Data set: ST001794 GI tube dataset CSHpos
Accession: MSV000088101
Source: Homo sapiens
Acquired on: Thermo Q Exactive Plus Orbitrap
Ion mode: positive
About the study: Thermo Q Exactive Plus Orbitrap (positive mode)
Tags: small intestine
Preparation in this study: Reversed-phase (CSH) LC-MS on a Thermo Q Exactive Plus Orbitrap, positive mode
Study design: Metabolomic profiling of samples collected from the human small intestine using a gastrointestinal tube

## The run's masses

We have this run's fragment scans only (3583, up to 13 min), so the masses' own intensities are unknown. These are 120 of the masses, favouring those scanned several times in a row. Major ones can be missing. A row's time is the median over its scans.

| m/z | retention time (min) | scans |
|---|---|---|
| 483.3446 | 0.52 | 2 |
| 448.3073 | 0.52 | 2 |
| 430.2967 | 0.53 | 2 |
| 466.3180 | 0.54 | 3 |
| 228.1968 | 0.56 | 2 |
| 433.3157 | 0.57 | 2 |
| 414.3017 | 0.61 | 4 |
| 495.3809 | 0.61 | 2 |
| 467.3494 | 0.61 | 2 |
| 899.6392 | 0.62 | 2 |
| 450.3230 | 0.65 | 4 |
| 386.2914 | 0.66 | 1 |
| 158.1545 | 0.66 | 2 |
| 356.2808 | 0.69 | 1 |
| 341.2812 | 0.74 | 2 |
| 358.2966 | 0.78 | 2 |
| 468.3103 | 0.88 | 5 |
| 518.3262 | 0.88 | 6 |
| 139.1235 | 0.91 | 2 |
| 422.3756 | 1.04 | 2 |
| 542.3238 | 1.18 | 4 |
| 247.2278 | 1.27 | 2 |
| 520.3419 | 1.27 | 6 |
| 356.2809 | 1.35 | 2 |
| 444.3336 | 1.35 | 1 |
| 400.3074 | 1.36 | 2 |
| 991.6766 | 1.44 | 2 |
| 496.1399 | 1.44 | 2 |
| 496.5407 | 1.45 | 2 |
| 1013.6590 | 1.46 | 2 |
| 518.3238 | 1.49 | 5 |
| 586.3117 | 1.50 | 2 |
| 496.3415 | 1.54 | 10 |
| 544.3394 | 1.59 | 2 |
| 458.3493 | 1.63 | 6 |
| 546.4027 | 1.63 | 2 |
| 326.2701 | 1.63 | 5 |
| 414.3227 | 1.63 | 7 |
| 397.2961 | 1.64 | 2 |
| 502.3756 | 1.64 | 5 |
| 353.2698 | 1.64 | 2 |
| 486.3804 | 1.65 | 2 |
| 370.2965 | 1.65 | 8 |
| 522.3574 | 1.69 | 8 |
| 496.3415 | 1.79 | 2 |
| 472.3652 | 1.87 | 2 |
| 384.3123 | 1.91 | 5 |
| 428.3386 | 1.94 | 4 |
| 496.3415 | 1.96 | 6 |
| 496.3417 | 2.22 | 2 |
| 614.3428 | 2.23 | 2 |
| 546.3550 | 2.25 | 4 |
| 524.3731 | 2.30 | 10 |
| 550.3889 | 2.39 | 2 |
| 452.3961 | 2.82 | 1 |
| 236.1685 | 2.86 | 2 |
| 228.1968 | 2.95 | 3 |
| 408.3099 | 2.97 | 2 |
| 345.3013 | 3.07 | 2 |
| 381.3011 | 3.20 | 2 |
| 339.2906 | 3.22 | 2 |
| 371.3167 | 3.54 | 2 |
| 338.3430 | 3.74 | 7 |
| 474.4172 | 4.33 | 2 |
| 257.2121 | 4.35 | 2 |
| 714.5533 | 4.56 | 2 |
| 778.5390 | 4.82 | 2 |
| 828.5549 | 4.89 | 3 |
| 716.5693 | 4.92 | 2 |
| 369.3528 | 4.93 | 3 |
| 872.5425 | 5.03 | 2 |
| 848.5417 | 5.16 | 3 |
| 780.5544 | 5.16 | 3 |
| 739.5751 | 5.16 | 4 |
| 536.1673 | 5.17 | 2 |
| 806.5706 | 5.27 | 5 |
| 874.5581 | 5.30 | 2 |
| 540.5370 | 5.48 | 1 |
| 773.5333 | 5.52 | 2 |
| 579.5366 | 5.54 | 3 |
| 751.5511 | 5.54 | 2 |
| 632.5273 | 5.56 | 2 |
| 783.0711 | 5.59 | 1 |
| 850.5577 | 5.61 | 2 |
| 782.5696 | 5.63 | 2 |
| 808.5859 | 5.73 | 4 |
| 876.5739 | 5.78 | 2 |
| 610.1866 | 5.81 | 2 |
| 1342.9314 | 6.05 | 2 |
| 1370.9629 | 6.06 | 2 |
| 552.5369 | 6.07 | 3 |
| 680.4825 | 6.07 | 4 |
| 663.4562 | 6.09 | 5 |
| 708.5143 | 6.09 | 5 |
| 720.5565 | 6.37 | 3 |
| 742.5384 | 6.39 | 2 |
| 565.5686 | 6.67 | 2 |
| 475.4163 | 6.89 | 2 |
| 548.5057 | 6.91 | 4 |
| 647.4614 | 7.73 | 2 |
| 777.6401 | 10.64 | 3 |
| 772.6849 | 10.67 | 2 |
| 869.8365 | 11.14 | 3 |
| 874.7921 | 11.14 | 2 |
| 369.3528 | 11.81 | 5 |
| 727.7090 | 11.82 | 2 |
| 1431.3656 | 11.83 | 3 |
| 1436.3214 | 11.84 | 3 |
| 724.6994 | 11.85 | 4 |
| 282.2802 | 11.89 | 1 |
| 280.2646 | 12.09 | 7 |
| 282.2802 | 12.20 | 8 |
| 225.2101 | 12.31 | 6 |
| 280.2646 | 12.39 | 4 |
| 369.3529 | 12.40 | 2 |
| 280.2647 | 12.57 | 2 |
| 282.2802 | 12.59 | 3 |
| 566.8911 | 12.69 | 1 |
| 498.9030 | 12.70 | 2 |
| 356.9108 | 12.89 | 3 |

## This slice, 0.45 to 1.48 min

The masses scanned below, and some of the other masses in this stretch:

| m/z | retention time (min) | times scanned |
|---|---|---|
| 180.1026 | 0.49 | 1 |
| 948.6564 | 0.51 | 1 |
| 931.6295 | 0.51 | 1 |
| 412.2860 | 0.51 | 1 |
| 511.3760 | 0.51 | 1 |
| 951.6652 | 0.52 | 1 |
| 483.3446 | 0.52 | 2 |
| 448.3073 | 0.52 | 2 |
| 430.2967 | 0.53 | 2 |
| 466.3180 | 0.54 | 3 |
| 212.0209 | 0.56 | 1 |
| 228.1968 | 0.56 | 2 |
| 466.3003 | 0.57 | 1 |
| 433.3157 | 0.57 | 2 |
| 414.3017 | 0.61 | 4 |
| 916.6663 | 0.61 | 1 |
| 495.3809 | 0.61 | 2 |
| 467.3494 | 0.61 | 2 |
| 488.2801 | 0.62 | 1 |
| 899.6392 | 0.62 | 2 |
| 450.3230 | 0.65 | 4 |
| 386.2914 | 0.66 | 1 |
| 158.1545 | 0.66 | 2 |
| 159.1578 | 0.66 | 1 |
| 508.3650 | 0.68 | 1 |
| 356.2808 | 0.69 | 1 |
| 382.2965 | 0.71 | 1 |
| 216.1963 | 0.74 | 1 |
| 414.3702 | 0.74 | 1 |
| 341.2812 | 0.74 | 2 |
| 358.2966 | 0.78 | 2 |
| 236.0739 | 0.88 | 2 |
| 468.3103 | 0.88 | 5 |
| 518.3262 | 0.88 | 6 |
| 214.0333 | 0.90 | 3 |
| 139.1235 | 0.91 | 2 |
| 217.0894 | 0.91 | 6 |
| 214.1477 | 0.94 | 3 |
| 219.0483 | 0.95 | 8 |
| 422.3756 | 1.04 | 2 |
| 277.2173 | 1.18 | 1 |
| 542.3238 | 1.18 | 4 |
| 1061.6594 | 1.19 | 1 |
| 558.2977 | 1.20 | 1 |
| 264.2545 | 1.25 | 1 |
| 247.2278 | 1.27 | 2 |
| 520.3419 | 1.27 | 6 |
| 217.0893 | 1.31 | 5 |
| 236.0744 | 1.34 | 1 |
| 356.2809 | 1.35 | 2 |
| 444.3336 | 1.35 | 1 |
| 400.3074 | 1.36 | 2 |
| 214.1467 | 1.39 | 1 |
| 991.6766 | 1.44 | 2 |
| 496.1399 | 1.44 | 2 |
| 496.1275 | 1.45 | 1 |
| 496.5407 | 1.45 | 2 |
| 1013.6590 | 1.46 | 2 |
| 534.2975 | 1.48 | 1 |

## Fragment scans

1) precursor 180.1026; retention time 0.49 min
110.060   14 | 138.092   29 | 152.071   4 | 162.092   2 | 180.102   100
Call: Likely phenacetin, CCOc1ccc(NC(C)=O)cc1 (C10H13NO2, [M+H]+). Confidence 0.74.
Assigned peaks: 110.060 C6H8NO+ (loss of C4H6O) | 138.092 C8H12NO+ (loss of C2H2O) | 152.071 C8H10NO2+ (loss of C2H4) | 162.092 C10H12NO+ (loss of H2O) | 180.102 C10H14NO2+ precursor
Possible structures for C10H13NO2 [M+H]+ (probability): phenacetin, CCOc1ccc(NC(C)=O)cc1 74% | something else 26%

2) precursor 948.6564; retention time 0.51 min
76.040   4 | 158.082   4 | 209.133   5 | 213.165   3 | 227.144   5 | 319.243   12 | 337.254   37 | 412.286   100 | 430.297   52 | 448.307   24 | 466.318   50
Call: [2M+NH4]+ of C26H43NO6; best candidate, uncertain: glycocholic acid, CC(CCC(=O)NCC(=O)O)C1CCC2C3C(O)CC4CC(O)CCC4(C)C3CC(O)C12C. Confidence 0.67. Class: Steroids and steroid derivatives. This ion alone may not settle the call.
Assigned peaks: 76.040 C2H6NO2+ | 158.082 C7H12NO3+ | 209.133 C16H17+ | 227.144 C16H19O+ | 319.243 C24H31+ | 337.254 C24H33O+ | 412.286 C26H38NO3+ | 430.297 C26H40NO4+ | 448.307 C26H42NO5+ | 466.318 C26H44NO6+

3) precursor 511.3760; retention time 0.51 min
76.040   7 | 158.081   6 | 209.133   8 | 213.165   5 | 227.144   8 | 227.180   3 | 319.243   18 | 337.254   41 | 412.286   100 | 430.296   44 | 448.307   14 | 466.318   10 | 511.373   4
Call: C28H51N2O6+; most likely C28H47NO6 as [M+NH4]+. No structure assigned. Confidence 0.84. Class: Steroids and steroid derivatives.
Assigned peaks: 76.040 C2H6NO2+ | 158.081 C7H12NO3+ | 209.133 C16H17+ | 213.165 C16H21+ | 227.144 C16H19O+ | 412.286 C26H38NO3+ | 430.296 C26H40NO4+ | 448.307 C26H42NO5+ | 466.318 C26H44NO6+ (loss of C2H7N) | 511.373 C28H51N2O6+ precursor

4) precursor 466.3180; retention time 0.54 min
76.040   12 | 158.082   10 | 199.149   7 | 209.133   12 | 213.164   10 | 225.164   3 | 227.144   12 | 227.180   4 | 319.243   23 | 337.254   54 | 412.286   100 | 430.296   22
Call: Appears at about the same time as scan 2, and the two masses fit one molecule, C26H43NO6, as [2M+NH4]+ there and [M+H]+ here. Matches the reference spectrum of glycocholic acid. Formula C26H43NO6, ion [M+H]+, structure CC(CCC(=O)NCC(=O)O)C1CCC2C3C(O)CC4CC(O)CCC4(C)C3CC(O)C12C. (Lipids and lipid-like molecules > Steroids and steroid derivatives).
Assigned peaks: 76.040 C2H6NO2+ | 158.082 C7H12NO3+ (*C(C)CCC(=O)NCC(=O)O) | 199.149 C15H19+ | 209.133 C16H17+ | 213.164 C16H21+ | 227.144 C16H19O+ | 227.180 C17H23+ | 319.243 C24H31+ | 337.254 C24H33O+ | 412.286 C26H38NO3+ (loss of 3 H2O) | 430.296 C26H40NO4+ (loss of 2 H2O)

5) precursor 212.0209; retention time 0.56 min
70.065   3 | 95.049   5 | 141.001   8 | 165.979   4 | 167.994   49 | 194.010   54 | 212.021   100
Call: Likely 2-(1,3-benzothiazol-2-ylsulfanyl)ethanol, OCCSc1nc2ccccc2s1 (C9H9NOS2, [M+H]+). Confidence 0.78. Class: Benzothiazoles.
Assigned peaks: 95.049 C6H7O+ | 165.979 C7H4NS2+ (loss of C2H6O) | 167.994 C7H6NS2+ (loss of C2H4O) | 194.010 C9H8NS2+ (loss of H2O) | 212.021 C9H10NOS2+ precursor
Possible structures for C9H9NOS2 [M+H]+ (probability): 2-(1,3-benzothiazol-2-ylsulfanyl)ethanol, OCCSc1nc2ccccc2s1 78% | something else 22%

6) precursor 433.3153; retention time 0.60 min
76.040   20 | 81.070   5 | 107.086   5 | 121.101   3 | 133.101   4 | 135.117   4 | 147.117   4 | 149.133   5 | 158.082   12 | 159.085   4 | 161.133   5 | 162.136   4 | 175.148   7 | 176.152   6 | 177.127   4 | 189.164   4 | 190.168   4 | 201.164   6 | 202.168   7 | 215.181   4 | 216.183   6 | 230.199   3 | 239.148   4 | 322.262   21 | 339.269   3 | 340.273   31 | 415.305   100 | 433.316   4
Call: The ion is C26H42NO4+. The selected precursor is its M+1 isotope peak.

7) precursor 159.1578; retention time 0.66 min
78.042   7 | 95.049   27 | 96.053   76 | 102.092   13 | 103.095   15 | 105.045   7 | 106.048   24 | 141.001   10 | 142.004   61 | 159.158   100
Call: Best ion formula, uncertain: C9H20NO+. The selected precursor is its M+1 isotope peak.

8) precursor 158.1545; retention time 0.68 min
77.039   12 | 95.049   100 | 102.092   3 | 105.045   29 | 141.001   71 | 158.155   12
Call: Best ion formula, uncertain: C9H20NO+. This scan alone may not settle the call. Some main peaks are unassigned, so the spectrum may be mixed.

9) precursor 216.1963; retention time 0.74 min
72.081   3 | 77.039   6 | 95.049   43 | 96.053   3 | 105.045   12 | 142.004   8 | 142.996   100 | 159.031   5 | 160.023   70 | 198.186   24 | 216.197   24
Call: Losses from the precursor: H2O to 198.186. No formula scored well. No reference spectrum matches.

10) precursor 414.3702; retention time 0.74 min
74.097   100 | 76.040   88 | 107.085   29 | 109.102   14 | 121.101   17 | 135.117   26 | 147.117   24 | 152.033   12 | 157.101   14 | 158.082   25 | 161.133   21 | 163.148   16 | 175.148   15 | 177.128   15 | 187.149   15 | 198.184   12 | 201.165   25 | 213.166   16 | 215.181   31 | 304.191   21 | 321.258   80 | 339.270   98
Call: By mass alone: 161.133 C12H17+, 158.082 C7H12NO3+, 157.101 C12H13+, 147.117 C11H15+, 135.117 C10H15+, 109.102 C8H13+, 107.085 C8H11+, 76.040 C2H6NO2+, 74.097 C4H12N+. No formula scored well. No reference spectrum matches.

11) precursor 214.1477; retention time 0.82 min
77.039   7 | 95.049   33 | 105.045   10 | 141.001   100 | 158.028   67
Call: No formula scored well. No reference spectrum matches.

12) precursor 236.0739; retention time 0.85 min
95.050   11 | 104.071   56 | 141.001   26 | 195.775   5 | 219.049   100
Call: By mass alone: 104.071 C4H10NO2+, 95.050 C6H7O+. No formula scored well. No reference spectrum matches.

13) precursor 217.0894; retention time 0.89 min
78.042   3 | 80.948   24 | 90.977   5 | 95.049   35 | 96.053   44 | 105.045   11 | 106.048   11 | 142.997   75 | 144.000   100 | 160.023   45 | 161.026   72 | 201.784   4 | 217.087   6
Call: Losses from the precursor: C4H8 to 161.026. By mass alone: 95.049 C6H7O+. No formula scored well. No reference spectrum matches.

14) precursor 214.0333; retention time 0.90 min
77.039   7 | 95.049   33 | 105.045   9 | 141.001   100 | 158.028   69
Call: No formula scored well. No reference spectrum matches.

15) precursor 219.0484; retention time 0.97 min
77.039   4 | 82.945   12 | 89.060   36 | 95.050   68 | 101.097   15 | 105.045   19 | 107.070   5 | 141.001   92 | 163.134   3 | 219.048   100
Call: Likely Diphenylsulfone, O=S(=O)(c1ccccc1)c1ccccc1 (C12H10O2S, [M+H]+). Confidence 0.86. Class: Benzene and substituted derivatives.
Assigned peaks: 77.039 C6H5+ phenyl | 95.050 C6H7O+ | 141.001 C6H5O2S+ (*S(=O)(=O)c1ccccc1) | 219.048 C12H11O2S+ precursor
Possible structures for C12H10O2S [M+H]+ (probability): Diphenylsulfone, O=S(=O)(c1ccccc1)c1ccccc1 86% | something else 14%

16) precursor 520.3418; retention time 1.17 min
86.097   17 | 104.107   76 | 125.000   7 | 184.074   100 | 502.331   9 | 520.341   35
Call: Lipid: LPC 18:2 (C26H50NO7P, [M+H]+).
Assigned peaks: 86.097 C5H12N+ | 104.107 C5H14NO+ | 125.000 C2H6O4P+ | 184.074 C5H15NO4P+ | 502.331 C26H49NO6P+ (loss of H2O) | 520.341 C26H51NO7P+ precursor

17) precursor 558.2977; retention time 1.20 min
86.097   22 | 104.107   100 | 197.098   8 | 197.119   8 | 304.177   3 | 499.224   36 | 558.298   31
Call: Appears at about the same time as scan 16, and the two masses fit one molecule, C26H50NO7P, as [M+H]+ there and [M+K]+ here. A weak lead: LPC 18:2, C26H50NO7P, [M+K]+. Confidence 0.58.
Assigned peaks: 86.097 C5H12N+ | 104.107 C5H14NO+ | 197.119 C11H17O3+ | 499.224 C23H41KO7P+ (loss of C3H9N) | 558.298 C26H50KNO7P+ precursor

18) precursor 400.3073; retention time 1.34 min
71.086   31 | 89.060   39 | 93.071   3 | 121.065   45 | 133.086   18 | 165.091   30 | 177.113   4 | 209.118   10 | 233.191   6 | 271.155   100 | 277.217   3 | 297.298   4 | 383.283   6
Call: Likely Triton X-45(n=4), CC(C)(C)CC(C)(C)c1ccc(OCCOCCOCCOCCO)cc1 (C22H38O5, [M+NH4]+). Confidence 0.78. Class: Benzene and substituted derivatives.
Assigned peaks: 71.086 C5H11+ (*CC(C)(C)C) | 121.065 C8H9O+ | 165.091 C10H13O2+ | 209.118 C12H17O3+ | 271.155 C14H23O5+ (*c1ccc(OCCOCCOCCOCCO)cc1)
Possible structures for C22H38O5 [M+NH4]+ (probability): Triton X-45(n=4), CC(C)(C)CC(C)(C)c1ccc(OCCOCCOCCOCCO)cc1 78% | something else 22%

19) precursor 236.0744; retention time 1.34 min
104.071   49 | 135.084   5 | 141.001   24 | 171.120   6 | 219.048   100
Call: Losses from the precursor: NH3 to 219.048. Tentative formulas, best first: C12H14NO2S+, score 0.67; C6H15NNaO7+, score 0.15. Assuming C12H14NO2S+: fragments: 219.048 C12H11O2S+, 141.001 C6H5O2S+, 104.071 C4H10NO2+. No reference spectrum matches.

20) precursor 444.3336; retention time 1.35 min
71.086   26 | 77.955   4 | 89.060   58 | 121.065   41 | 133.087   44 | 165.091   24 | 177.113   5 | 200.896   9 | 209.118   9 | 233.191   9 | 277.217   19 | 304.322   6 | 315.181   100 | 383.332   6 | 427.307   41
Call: Likely CC(C)(C)CC(C)(C)c1ccc(OCCOCCOCCOCCOCCO)cc1 (C24H42O6, [M+NH4]+). Confidence 0.75. Class: Benzene and substituted derivatives.
Assigned peaks: 71.086 C5H11+ (*CC(C)(C)C) | 121.065 C8H9O+ | 165.091 C10H13O2+ | 209.118 C12H17O3+ | 233.191 C16H25O+ (*CCOc1ccc(C(C)(C)CC(C)(C)C)cc1) | 315.181 C16H27O6+ (*c1ccc(OCCOCCOCCOCCOCCO)cc1) | 427.307 C24H43O6+ (loss of NH3)
Possible structures for C24H42O6 [M+NH4]+ (probability): CC(C)(C)CC(C)(C)c1ccc(OCCOCCOCCOCCOCCO)cc1 75% | something else 25%

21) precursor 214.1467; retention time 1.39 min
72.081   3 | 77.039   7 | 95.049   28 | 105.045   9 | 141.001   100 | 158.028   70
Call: No formula scored well. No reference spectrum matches.

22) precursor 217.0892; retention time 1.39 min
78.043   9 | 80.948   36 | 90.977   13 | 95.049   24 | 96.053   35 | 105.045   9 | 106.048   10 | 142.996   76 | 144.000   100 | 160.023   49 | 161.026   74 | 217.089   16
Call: Losses from the precursor: C4H8 to 161.026. By mass alone: 95.049 C6H7O+. No formula scored well. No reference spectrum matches.

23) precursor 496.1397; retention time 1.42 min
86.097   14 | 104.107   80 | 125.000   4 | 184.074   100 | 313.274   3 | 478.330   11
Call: By mass alone: 104.107 C5H14NO+, 86.097 C5H12N+. Tentative formulas, best first: C22H27NO10P+, score 0.12; C27H23NNaO7+, score 0.12. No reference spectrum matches.

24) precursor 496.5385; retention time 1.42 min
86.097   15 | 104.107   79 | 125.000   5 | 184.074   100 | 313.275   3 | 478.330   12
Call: By mass alone: 104.107 C5H14NO+, 86.097 C5H12N+. No formula scored well. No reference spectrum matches.

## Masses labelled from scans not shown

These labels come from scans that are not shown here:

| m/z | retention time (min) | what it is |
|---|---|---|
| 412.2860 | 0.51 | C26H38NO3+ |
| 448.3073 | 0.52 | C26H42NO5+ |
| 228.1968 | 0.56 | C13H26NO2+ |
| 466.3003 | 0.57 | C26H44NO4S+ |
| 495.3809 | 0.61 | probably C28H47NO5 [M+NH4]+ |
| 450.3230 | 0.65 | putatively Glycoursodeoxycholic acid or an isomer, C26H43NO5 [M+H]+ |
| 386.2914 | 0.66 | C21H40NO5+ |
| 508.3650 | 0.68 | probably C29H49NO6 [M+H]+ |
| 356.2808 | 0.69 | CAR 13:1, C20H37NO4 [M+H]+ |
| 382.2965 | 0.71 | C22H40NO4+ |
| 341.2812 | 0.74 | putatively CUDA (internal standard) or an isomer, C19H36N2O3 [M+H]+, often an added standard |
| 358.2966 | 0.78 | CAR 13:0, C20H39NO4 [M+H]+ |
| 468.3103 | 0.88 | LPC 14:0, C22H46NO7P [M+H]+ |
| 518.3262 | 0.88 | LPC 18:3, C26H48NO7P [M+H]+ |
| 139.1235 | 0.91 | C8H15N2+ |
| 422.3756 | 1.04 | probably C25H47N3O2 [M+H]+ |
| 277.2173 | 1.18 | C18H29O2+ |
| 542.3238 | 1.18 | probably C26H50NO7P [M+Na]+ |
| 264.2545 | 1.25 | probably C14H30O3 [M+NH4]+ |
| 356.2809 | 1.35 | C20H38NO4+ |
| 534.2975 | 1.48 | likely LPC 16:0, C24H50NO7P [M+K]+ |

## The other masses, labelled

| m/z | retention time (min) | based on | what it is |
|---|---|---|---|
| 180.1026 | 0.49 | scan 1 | likely phenacetin, C10H13NO2 [M+H]+ |
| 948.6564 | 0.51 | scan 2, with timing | probably [2M+NH4]+ of the molecule that gives 466.3180 (putatively glycocholic acid) |
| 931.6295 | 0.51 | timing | probably [2M+H]+ of the molecule that gives 466.3180 (putatively glycocholic acid) |
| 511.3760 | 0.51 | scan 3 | probably C28H47NO6 [M+NH4]+ |
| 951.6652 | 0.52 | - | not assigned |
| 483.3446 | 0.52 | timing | probably [M+NH4]+ of the molecule that gives 466.3180 (putatively glycocholic acid) |
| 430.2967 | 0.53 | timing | probably [M+H-2H2O]+ of the molecule that gives 466.3180 (putatively glycocholic acid) |
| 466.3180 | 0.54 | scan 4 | putatively glycocholic acid, C26H43NO6 [M+H]+ |
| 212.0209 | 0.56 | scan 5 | likely 2-(1,3-benzothiazol-2-ylsulfanyl)ethanol, C9H9NOS2 [M+H]+, usually a lab contaminant |
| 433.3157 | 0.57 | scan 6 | perhaps an isotope peak of C26H42NO4+ |
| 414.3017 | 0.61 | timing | probably [M+H-2H2O]+ of the molecule that gives 450.3230 (putatively Glycoursodeoxycholic acid or an isomer) |
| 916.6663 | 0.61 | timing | probably [2M+NH4]+ of the molecule that gives 450.3230 (putatively Glycoursodeoxycholic acid or an isomer) |
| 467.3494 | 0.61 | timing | probably [M+NH4]+ of the molecule that gives 450.3230 (putatively Glycoursodeoxycholic acid or an isomer) |
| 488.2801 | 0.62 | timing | probably [M+K]+ of the molecule that gives 450.3230 (putatively Glycoursodeoxycholic acid or an isomer) |
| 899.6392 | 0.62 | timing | probably [2M+H]+ of the molecule that gives 450.3230 (putatively Glycoursodeoxycholic acid or an isomer) |
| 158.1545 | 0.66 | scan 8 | tentatively C9H20NO+ (the spectrum may be mixed) |
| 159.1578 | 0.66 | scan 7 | perhaps an isotope peak of C9H20NO+ |
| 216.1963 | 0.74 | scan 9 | not assigned |
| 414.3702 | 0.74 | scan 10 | not assigned |
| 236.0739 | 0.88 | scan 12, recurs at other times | not assigned (perhaps background, or a peak's tail) |
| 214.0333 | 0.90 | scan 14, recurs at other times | not assigned (perhaps background, or a peak's tail) |
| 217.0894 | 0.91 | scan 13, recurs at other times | not assigned (perhaps background, or a peak's tail) |
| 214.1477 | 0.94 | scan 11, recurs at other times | not assigned (perhaps background, or a peak's tail) |
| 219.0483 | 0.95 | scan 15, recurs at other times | likely Diphenylsulfone, C12H10O2S [M+H]+, usually a lab contaminant (perhaps background, or a peak's tail) |
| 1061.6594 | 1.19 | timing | probably [2M+Na]+ of the molecule that gives 520.3419 (LPC 18:2) |
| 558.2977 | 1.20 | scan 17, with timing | probably [M+K]+ of the molecule that gives 520.3419 (LPC 18:2) |
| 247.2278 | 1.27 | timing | probably [M+H]+ of the molecule that gives 264.2545 (C14H30O3) |
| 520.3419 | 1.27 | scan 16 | LPC 18:2, C26H50NO7P [M+H]+ |
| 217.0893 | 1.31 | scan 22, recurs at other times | not assigned (perhaps background, or a peak's tail) |
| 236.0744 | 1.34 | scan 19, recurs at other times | not assigned (perhaps background, or a peak's tail) |
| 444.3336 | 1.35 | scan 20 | likely CC(C)(C)CC(C)(C)c1ccc(OCCOCCOCCOCCOCCO)cc1, C24H42O6 [M+NH4]+, usually a lab contaminant |
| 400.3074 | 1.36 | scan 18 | likely Triton X-45(n=4), C22H38O5 [M+NH4]+, usually a lab contaminant |
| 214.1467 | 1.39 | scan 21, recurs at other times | not assigned (perhaps background, or a peak's tail) |
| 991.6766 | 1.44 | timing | probably [2M+H]+ of the molecule that gives 534.2975 (likely LPC 16:0) |
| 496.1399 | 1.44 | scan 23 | not assigned |
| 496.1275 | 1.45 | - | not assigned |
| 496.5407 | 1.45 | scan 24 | not assigned |
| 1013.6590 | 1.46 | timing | probably [2M+Na]+ of the molecule that gives 534.2975 (likely LPC 16:0) |

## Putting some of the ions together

- At 0.54 min, 5 masses probably come from one molecule, putatively glycocholic acid (C26H43NO6): 466.3180 [M+H]+, 483.3446 [M+NH4]+, 430.2967 [M+H-2H2O]+, 931.6295 [2M+H]+ and 948.6564 [2M+NH4]+.
- At 0.65 min, 6 masses probably come from one molecule, putatively Glycoursodeoxycholic acid or an isomer (C26H43NO5): 450.3230 [M+H]+, 467.3494 [M+NH4]+, 488.2801 [M+K]+, 414.3017 [M+H-2H2O]+, 899.6392 [2M+H]+ and 916.6663 [2M+NH4]+.
- At 1.25 min, 2 masses probably come from one molecule, C14H30O3: 264.2545 [M+NH4]+ and 247.2278 [M+H]+.
- At 1.27 min, 3 masses probably come from one molecule, LPC 18:2 (C26H50NO7P): 520.3419 [M+H]+, 558.2977 [M+K]+ and 1061.6594 [2M+Na]+.
- At 1.48 min, 3 masses probably come from one molecule, likely LPC 16:0 (C24H50NO7P): 534.2975 [M+K]+, 991.6766 [2M+H]+ and 1013.6590 [2M+Na]+.